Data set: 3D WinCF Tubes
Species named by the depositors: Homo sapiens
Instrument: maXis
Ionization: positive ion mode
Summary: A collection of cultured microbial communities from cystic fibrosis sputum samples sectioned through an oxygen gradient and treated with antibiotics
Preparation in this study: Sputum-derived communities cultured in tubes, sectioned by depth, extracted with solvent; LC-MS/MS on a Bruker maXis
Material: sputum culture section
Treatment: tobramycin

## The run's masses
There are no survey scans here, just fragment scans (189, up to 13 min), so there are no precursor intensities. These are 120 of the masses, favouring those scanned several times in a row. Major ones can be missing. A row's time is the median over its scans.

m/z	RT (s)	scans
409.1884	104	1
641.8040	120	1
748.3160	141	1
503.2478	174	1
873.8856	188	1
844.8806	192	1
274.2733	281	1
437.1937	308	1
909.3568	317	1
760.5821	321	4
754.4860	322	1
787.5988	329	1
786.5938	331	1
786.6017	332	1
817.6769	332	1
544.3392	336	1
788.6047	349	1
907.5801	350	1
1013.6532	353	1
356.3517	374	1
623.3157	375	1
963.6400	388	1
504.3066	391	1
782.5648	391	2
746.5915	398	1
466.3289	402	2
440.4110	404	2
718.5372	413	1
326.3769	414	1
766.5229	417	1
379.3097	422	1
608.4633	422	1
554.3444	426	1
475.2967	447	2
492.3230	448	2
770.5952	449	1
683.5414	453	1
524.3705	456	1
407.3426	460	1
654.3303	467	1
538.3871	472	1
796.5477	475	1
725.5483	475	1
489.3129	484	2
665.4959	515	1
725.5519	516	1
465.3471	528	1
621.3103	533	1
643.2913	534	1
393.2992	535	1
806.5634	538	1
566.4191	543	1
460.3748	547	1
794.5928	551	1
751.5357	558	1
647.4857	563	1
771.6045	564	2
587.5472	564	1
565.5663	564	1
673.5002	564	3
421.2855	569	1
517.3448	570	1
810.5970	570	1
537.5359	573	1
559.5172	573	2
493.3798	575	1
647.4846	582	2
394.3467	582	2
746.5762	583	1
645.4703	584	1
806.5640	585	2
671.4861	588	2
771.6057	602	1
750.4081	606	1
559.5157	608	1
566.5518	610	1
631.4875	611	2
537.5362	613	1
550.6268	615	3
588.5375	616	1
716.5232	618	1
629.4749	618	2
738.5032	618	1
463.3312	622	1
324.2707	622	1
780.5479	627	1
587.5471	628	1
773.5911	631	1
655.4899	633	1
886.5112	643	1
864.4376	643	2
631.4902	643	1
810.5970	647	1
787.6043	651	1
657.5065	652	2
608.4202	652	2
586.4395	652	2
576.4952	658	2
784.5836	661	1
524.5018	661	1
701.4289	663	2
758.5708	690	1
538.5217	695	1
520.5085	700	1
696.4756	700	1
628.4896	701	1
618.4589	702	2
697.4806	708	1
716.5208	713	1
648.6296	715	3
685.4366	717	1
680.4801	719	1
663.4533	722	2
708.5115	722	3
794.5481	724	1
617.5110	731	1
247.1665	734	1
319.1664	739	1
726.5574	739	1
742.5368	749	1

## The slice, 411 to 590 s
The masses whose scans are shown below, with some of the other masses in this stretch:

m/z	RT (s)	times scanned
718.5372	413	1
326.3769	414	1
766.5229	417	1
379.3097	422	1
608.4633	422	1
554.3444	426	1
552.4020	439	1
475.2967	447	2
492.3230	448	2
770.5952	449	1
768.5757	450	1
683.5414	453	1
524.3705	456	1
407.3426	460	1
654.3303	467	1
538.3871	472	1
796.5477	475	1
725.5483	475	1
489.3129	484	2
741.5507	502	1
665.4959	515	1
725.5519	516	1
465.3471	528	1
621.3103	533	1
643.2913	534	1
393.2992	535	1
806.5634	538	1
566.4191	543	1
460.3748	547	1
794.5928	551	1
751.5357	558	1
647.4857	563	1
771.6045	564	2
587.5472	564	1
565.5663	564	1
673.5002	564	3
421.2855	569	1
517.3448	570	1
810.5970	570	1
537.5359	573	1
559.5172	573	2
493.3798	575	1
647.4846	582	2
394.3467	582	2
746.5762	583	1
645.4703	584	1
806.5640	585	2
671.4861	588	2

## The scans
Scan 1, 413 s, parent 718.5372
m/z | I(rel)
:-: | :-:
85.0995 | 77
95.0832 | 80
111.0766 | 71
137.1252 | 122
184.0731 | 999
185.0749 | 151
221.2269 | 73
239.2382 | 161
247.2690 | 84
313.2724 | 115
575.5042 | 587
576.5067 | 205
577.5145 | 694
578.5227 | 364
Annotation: Composition C39H77NO8P+; not identified further. Class: Glycerophospholipids.
Assigned peaks: 578.5227 = C33H73NO4P+; 577.5145 = C37H69O4+; 575.5042 = C37H67O4+; 313.2724 = C19H37O3+; 239.2382 = C16H31O+; 221.2269 = C16H29+; 85.0995 = C6H13+

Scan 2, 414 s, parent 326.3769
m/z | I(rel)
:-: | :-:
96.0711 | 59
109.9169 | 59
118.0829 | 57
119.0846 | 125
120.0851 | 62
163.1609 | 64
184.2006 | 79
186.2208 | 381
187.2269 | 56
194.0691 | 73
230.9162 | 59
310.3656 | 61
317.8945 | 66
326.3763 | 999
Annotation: Tentatively Didecyl-dimethylammonium, CCCCCCCCCC[N+](C)(C)CCCCCCCCCC or a related isomer (C22H48N, [M]+).

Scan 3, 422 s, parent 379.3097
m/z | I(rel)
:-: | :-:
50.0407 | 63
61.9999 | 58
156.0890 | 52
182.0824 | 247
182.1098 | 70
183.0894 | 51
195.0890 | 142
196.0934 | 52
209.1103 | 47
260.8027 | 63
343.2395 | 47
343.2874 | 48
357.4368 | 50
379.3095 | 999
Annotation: Neutral losses: 2 H2O to 343.2874.

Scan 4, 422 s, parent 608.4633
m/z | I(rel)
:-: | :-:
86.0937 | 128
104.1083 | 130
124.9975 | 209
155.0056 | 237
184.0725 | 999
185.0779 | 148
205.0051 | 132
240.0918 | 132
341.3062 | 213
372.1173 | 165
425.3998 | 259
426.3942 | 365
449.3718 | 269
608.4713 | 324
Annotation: C32H67NO7P+; most likely C32H66NO7P as [M+H]+. No structure assigned. Class: Glycerophospholipids.
Assigned peaks: 449.3718 = C25H54O4P+; 426.3942 = C26H52NO3+; 341.3062 = C21H41O3+

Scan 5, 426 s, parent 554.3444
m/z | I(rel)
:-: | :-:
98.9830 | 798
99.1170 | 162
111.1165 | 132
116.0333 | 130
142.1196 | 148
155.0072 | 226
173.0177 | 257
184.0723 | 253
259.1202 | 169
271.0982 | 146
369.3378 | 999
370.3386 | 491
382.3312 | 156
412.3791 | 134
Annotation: Probably LPS 20:0, C26H52NO9P, as [M+H]+.
Assigned peaks: 412.3791 = C25H50NO3+; 382.3312 = C23H44NO3+; 369.3378 = C23H45O3+; 116.0333 = C4H6NO3+; 111.1165 = C8H15+; 99.1170 = C7H15+; 98.9830 = H4O4P+

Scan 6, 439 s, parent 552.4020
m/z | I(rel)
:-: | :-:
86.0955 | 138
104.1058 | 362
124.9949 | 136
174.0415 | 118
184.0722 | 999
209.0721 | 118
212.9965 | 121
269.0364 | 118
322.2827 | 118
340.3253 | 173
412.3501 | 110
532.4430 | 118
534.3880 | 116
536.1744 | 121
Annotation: Lipid: LPC 20:0 (C28H58NO7P, [M+H]+). The spectrum gives chain length, not branching or attachment site.
Assigned peaks: 534.3880 = C28H57NO6P+ loss of H2O; 104.1058 = C5H14NO+; 86.0955 = C5H12N+

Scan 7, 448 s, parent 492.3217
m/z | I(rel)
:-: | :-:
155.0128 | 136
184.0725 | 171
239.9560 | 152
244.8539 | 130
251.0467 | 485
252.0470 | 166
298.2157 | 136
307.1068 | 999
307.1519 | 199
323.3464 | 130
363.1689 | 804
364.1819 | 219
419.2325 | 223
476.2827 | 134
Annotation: Tentative composition C30H42N3O3+.

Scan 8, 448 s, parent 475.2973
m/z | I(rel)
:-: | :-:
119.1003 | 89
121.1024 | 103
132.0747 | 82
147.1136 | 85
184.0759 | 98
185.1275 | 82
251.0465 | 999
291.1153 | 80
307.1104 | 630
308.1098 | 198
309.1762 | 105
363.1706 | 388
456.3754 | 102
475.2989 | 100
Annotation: Tentative composition C28H44O4P+. Class: Organic phosphoric acids and derivatives.
Assigned peaks: 475.2989 = C28H44O4P+ precursor; 363.1706 = C20H28O4P+; 307.1104 = C16H20O4P+; 291.1153 = C16H20O3P+
Possible structures for C28H43O4P [M+H]+ (probability): CC(C)(C)CC(C)(C)c1ccc(OP(=O)(O)Oc2ccc(C(C)(C)CC(C)(C)C)cc2)cc1 0.20; bis(4-tert-butylphenyl) 2-ethylhexyl phosphate, CCCCC(CC)COP(=O)(Oc1ccc(C(C)(C)C)cc1)Oc1ccc(C(C)(C)C)cc1 0.07; bis(2,4-ditert-butylphenyl) hydrogen phosphate, CC(C)(C)c1ccc(OP(=O)(O)Oc2ccc(C(C)(C)C)cc2C(C)(C)C)c(C(C)(C)C)c1 0.05; bis(4-octylphenyl) hydrogen phosphate, CCCCCCCCc1ccc(OP(=O)(O)Oc2ccc(CCCCCCCC)cc2)cc1 0.04; 2-hexyldecyl diphenyl phosphate, CCCCCCCCC(CCCCCC)COP(=O)(Oc1ccccc1)Oc1ccccc1 0.03; something else 0.61

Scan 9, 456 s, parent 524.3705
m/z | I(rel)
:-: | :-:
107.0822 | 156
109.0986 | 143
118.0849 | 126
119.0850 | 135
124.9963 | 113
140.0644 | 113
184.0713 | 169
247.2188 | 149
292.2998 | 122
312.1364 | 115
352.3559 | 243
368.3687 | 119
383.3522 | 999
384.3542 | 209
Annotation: Tentative composition C26H55NO7P+. Class: Glycerophospholipids.
Assigned peaks: 383.3522 = C24H47O3+; 352.3559 = C23H46NO+; 292.2998 = C20H38N+; 119.0850 = C9H11+; 118.0849 = C5H12NO2+

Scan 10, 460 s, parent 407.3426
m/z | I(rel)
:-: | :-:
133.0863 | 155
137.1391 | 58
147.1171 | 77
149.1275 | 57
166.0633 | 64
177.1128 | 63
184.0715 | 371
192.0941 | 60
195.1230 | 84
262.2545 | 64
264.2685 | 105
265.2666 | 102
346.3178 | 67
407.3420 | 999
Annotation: By mass alone: 147.1171 C11H15+.

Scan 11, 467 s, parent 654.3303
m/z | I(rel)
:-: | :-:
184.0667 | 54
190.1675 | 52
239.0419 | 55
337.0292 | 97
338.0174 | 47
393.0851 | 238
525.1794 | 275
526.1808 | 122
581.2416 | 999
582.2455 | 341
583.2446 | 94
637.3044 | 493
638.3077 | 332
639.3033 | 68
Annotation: Tentative composition C33H54NO8P2+. The call may need more than this one scan.
Assigned peaks: 637.3044 = C33H51O8P2+ loss of NH3; 581.2416 = C29H43O8P2+ loss of C4H11N; 525.1794 = C25H35O8P2+; 393.0851 = C15H23O8P2+
Possible structures for C33H50O8P2 [M+NH4]+ (probability): CC(C)(C)c1ccc(OP2(=O)OCC3(CO2)COP(=O)(Oc2ccc(C(C)(C)C)cc2C(C)(C)C)OC3)c(C(C)(C)C)c1 0.34; something else 0.66

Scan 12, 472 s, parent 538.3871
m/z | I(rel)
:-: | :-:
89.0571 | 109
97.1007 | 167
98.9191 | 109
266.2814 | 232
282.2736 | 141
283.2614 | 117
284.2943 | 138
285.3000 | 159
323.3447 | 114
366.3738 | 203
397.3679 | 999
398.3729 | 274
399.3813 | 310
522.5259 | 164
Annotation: Tentative composition C27H57NO7P+. Class: Glycerophospholipids.
Assigned peaks: 399.3813 = C25H51O3+; 397.3679 = C25H49O3+; 366.3738 = C24H48NO+; 284.2943 = C18H38NO+; 283.2614 = C18H35O2+; 266.2814 = C18H36N+; 97.1007 = C7H13+

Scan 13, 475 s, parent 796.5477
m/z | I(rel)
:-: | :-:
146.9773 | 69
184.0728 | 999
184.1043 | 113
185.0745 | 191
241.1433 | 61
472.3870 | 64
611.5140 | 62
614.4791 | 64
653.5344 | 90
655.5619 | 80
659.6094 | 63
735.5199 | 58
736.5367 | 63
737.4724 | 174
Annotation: Probably PC 36:5;O, C44H78NO9P, as [M+H]+.
Assigned peaks: 737.4724 = C41H70O9P+ loss of C3H9N; 655.5619 = C43H75O4+; 611.5140 = C37H72O4P+; 472.3870 = C27H55NO3P+; 241.1433 = C13H21O4+

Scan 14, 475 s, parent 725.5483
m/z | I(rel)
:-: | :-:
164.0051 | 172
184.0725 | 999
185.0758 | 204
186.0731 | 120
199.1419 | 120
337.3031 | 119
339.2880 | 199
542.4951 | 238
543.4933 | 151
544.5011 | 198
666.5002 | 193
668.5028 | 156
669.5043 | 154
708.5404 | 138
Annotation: No confident match or formula.

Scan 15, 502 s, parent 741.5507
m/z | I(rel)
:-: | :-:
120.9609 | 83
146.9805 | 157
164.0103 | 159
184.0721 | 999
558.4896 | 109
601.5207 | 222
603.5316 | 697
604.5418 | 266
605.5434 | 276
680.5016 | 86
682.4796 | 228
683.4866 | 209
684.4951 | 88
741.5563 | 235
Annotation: C41H78N2O7P+; most likely C41H74NO7P as [M+NH4]+. No structure assigned.
Assigned peaks: 741.5563 = C41H78N2O7P+ precursor; 684.4951 = C38H71NO7P+ loss of C3H7N; 682.4796 = C38H69NO7P+ loss of C3H9N; 680.5016 = C39H71NO6P+ loss of C2H7NO; 604.5418 = C35H75NO4P+; 164.0103 = C4H7NO4P+

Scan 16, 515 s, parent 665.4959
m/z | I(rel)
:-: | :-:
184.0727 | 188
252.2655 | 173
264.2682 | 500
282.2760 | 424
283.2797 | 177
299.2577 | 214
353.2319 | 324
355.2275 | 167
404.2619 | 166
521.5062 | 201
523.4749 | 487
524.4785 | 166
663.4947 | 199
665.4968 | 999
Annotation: No confident match or formula.

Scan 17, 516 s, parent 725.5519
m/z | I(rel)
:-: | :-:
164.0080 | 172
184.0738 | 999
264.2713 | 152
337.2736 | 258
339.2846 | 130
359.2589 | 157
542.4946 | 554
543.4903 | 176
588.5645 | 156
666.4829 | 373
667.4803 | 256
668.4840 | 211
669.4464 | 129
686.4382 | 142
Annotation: Unassigned.

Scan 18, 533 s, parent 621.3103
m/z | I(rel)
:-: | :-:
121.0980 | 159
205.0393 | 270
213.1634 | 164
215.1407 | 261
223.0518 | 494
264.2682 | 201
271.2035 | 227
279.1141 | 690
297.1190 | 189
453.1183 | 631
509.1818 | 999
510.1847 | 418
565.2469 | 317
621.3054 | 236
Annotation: C33H51O7P2+; most likely C33H50O7P2 as [M+H]+. No structure assigned.
Assigned peaks: 621.3054 = C33H51O7P2+ precursor; 565.2469 = C29H43O7P2+ loss of C4H8; 509.1818 = C25H35O7P2+; 453.1183 = C21H27O7P2+; 271.2035 = C19H27O+; 215.1407 = C15H19O+; 213.1634 = C16H21+
Possible structures for C33H50O7P2 [M+H]+ (probability): CC(C)(C)c1ccc(OP2OCC3(CO2)COP(=O)(Oc2ccc(C(C)(C)C)cc2C(C)(C)C)OC3)c(C(C)(C)C)c1 0.45; something else 0.55

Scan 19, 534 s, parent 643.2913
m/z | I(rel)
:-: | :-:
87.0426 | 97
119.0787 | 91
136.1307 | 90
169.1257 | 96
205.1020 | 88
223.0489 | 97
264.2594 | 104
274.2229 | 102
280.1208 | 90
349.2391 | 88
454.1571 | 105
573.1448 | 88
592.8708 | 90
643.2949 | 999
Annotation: Comes out with scan 18, and the two masses fit one molecule, C33H50O7P2, as [M+H]+ there and [M+Na]+ here. So this ion is probably C33H50NaO7P2+.

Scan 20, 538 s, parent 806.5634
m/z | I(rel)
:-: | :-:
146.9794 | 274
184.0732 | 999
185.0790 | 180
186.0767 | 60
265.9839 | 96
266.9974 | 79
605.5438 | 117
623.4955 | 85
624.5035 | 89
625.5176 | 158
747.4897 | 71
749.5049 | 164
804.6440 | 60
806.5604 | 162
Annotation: Tentative composition C46H81NO8P+.
Assigned peaks: 806.5604 = C46H81NO8P+ precursor; 749.5049 = C43H74O8P+ loss of C3H7N; 747.4897 = C43H72O8P+ loss of C3H9N

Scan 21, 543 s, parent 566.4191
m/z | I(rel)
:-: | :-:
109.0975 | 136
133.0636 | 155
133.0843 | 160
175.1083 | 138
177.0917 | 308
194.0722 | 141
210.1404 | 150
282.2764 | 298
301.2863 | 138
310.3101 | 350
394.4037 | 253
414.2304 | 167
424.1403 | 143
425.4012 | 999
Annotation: Lipid: LPE 24:0 (C29H60NO7P, [M+H]+). The spectrum gives chain length, not branching or attachment site.
Assigned peaks: 425.4012 = C27H53O3+; 394.4037 = C26H52NO+; 310.3101 = C20H40NO+; 301.2863 = C22H37+; 282.2764 = C18H36NO+; 177.0917 = C11H13O2+; 133.0636 = C9H9O+

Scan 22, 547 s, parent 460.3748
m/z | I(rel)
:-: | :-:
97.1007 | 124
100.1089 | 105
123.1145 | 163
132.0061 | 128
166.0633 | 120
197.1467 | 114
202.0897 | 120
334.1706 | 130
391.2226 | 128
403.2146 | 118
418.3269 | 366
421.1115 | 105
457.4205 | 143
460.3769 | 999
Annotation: Neutral losses: C3H6 to 418.3269. By mass alone: 97.1007 C7H13+.

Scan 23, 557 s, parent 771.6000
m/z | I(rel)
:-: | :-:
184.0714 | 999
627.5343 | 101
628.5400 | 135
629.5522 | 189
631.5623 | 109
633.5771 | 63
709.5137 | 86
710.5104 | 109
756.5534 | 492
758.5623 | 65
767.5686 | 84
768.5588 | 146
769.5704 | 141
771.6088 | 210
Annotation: Tentative composition C43H84N2O7P+.
Assigned peaks: 628.5400 = C37H75NO4P+

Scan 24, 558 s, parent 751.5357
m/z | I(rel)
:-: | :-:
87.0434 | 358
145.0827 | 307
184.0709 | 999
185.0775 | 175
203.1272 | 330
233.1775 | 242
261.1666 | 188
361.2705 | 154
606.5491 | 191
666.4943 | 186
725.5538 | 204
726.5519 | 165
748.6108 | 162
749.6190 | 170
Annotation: By mass alone: 87.0434 C4H7O2+.

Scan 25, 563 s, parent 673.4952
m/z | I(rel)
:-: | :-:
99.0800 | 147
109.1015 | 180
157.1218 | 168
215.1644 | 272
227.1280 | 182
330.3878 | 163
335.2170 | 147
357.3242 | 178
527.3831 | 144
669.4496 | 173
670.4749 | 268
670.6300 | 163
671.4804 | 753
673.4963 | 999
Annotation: By mass alone: 109.1015 C8H13+.

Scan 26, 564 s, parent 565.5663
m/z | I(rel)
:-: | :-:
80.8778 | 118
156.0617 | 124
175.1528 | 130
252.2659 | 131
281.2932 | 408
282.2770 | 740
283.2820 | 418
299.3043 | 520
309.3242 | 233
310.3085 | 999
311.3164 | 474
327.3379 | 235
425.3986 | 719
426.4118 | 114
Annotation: Tentative composition C36H73N2O2+.
Assigned peaks: 327.3379 = C20H43N2O+; 310.3085 = C20H40NO+; 309.3242 = C20H41N2+; 299.3043 = C18H39N2O+; 282.2770 = C18H36NO+; 281.2932 = C18H37N2+; 252.2659 = C17H34N+
Possible structures for C36H72N2O2 [M+H]+ (probability): N-[2-(hexadecanoylamino)ethyl]octadecanamide, CCCCCCCCCCCCCCCCCC(=O)NCCNC(=O)CCCCCCCCCCCCCCC 0.29; N-[4-(hexadecanoylamino)butyl]hexadecanamide, CCCCCCCCCCCCCCCC(=O)NCCCCNC(=O)CCCCCCCCCCCCCCC 0.08; something else 0.63

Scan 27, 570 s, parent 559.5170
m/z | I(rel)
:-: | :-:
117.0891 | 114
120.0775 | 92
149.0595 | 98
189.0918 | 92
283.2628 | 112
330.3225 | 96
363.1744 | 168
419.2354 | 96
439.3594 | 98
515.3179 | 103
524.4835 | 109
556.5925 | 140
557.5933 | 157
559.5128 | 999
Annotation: Tentative composition C34H68N2NaO2+. Another ion of the same compound would help confirm this.

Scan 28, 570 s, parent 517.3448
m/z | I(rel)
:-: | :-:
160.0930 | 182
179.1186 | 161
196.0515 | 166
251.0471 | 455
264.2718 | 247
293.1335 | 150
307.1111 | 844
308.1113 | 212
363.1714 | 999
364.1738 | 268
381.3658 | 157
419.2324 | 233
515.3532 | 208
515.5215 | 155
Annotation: Not annotated.

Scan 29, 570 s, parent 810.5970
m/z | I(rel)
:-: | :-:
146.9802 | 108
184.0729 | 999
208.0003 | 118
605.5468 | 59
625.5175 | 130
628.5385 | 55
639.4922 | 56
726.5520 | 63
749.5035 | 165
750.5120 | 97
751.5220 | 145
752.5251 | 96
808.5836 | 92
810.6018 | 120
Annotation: C46H85NO8P+; most likely C46H84NO8P as [M+H]+. No structure assigned. Class: Glycerophospholipids.
Assigned peaks: 810.6018 = C46H85NO8P+ precursor; 752.5251 = C42H75NO8P+ loss of C4H10; 751.5220 = C43H76O8P+ loss of C3H9N; 726.5520 = C45H77NO4P+; 639.4922 = C34H72O8P+; 605.5468 = C39H73O4+; 208.0003 = C5H7NO6P+

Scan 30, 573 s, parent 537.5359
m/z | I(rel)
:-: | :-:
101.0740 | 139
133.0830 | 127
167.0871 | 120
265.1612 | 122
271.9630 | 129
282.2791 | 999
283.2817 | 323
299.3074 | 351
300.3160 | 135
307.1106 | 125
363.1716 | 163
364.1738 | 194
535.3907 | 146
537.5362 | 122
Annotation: Tentative composition C34H69N2O2+. Much of the strong signal is not assigned to this ion.

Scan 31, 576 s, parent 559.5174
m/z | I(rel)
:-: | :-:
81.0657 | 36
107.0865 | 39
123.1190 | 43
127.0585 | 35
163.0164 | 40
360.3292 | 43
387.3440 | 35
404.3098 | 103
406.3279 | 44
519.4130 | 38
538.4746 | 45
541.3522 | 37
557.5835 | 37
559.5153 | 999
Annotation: Tentative composition C34H68N2NaO2+. Another ion of the same compound would help confirm this.

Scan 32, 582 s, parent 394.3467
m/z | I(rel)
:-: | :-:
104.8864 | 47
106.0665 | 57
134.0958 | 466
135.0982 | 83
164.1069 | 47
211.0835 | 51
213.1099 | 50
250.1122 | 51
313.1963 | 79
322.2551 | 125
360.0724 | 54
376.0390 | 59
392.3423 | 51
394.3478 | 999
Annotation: C28H44N+; most likely C28H43N as [M+H]+. No structure assigned.

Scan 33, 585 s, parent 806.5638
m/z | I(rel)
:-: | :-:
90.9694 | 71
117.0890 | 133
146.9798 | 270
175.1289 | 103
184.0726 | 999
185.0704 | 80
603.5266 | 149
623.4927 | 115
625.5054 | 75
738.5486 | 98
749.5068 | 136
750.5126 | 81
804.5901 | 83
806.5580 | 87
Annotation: Tentatively the lipid PC 38:6 (C46H80NO8P, [M+H]+).
Assigned peaks: 806.5580 = C46H81NO8P+ precursor; 749.5068 = C43H74O8P+ loss of C3H7N

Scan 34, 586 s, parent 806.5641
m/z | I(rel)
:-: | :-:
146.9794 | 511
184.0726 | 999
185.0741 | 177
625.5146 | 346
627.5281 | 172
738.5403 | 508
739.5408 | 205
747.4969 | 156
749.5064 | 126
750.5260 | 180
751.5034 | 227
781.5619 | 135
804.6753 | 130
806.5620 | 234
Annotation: Unknown.

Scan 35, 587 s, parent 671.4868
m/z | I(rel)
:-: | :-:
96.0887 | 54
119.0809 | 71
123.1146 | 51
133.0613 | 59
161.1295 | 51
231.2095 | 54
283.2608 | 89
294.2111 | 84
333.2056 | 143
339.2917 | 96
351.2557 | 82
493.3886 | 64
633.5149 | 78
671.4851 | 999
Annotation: Tentative composition C39H68NaO7+. The call may need more than this one scan.

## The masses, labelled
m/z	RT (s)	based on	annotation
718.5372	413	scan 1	C39H77NO8P+
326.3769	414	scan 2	tentatively Didecyl-dimethylammonium or an isomer, C22H48N [M]+, usually a lab contaminant
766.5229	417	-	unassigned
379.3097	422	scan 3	unassigned
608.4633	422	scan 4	probably C32H66NO7P [M+H]+
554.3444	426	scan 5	likely LPS 20:0, C26H52NO9P [M+H]+
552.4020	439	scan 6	LPC 20:0, C28H58NO7P [M+H]+
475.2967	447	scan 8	tentatively C28H44O4P+
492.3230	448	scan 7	tentatively C30H42N3O3+
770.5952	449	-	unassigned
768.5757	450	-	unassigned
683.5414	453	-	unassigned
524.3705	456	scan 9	tentatively C26H55NO7P+
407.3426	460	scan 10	unassigned
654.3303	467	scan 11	tentatively C33H54NO8P2+
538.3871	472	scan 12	tentatively C27H57NO7P+
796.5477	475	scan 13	likely PC 36:5;O, C44H78NO9P [M+H]+
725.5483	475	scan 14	unassigned
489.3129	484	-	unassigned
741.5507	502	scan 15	probably C41H74NO7P [M+NH4]+
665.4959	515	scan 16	unassigned
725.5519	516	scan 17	unassigned
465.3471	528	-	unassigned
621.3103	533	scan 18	probably C33H50O7P2 [M+H]+
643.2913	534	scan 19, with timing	probably [M+Na]+ of the molecule that gives 621.3103 (C33H50O7P2)
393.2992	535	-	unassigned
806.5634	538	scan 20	tentatively C46H81NO8P+
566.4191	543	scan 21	LPE 24:0, C29H60NO7P [M+H]+
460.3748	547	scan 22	unassigned
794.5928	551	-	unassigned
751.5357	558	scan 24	unassigned
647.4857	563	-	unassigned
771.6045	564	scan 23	tentatively C43H84N2O7P+
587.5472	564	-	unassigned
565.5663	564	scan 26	tentatively C36H73N2O2+
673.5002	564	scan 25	unassigned
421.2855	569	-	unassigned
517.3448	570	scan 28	unassigned
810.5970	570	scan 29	probably C46H84NO8P [M+H]+
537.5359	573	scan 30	tentatively C34H69N2O2+ (the spectrum may be mixed)
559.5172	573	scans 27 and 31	tentatively C34H68N2NaO2+
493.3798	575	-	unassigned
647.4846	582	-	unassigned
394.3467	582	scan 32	probably C28H43N [M+H]+
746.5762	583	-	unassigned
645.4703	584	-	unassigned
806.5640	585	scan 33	tentatively PC 38:6, C46H80NO8P [M+H]+
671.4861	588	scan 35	tentatively C39H68NaO7+

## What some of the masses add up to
- At 533 s, 2 masses probably come from one molecule, C33H50O7P2: 621.3103 [M+H]+ and 643.2913 [M+Na]+.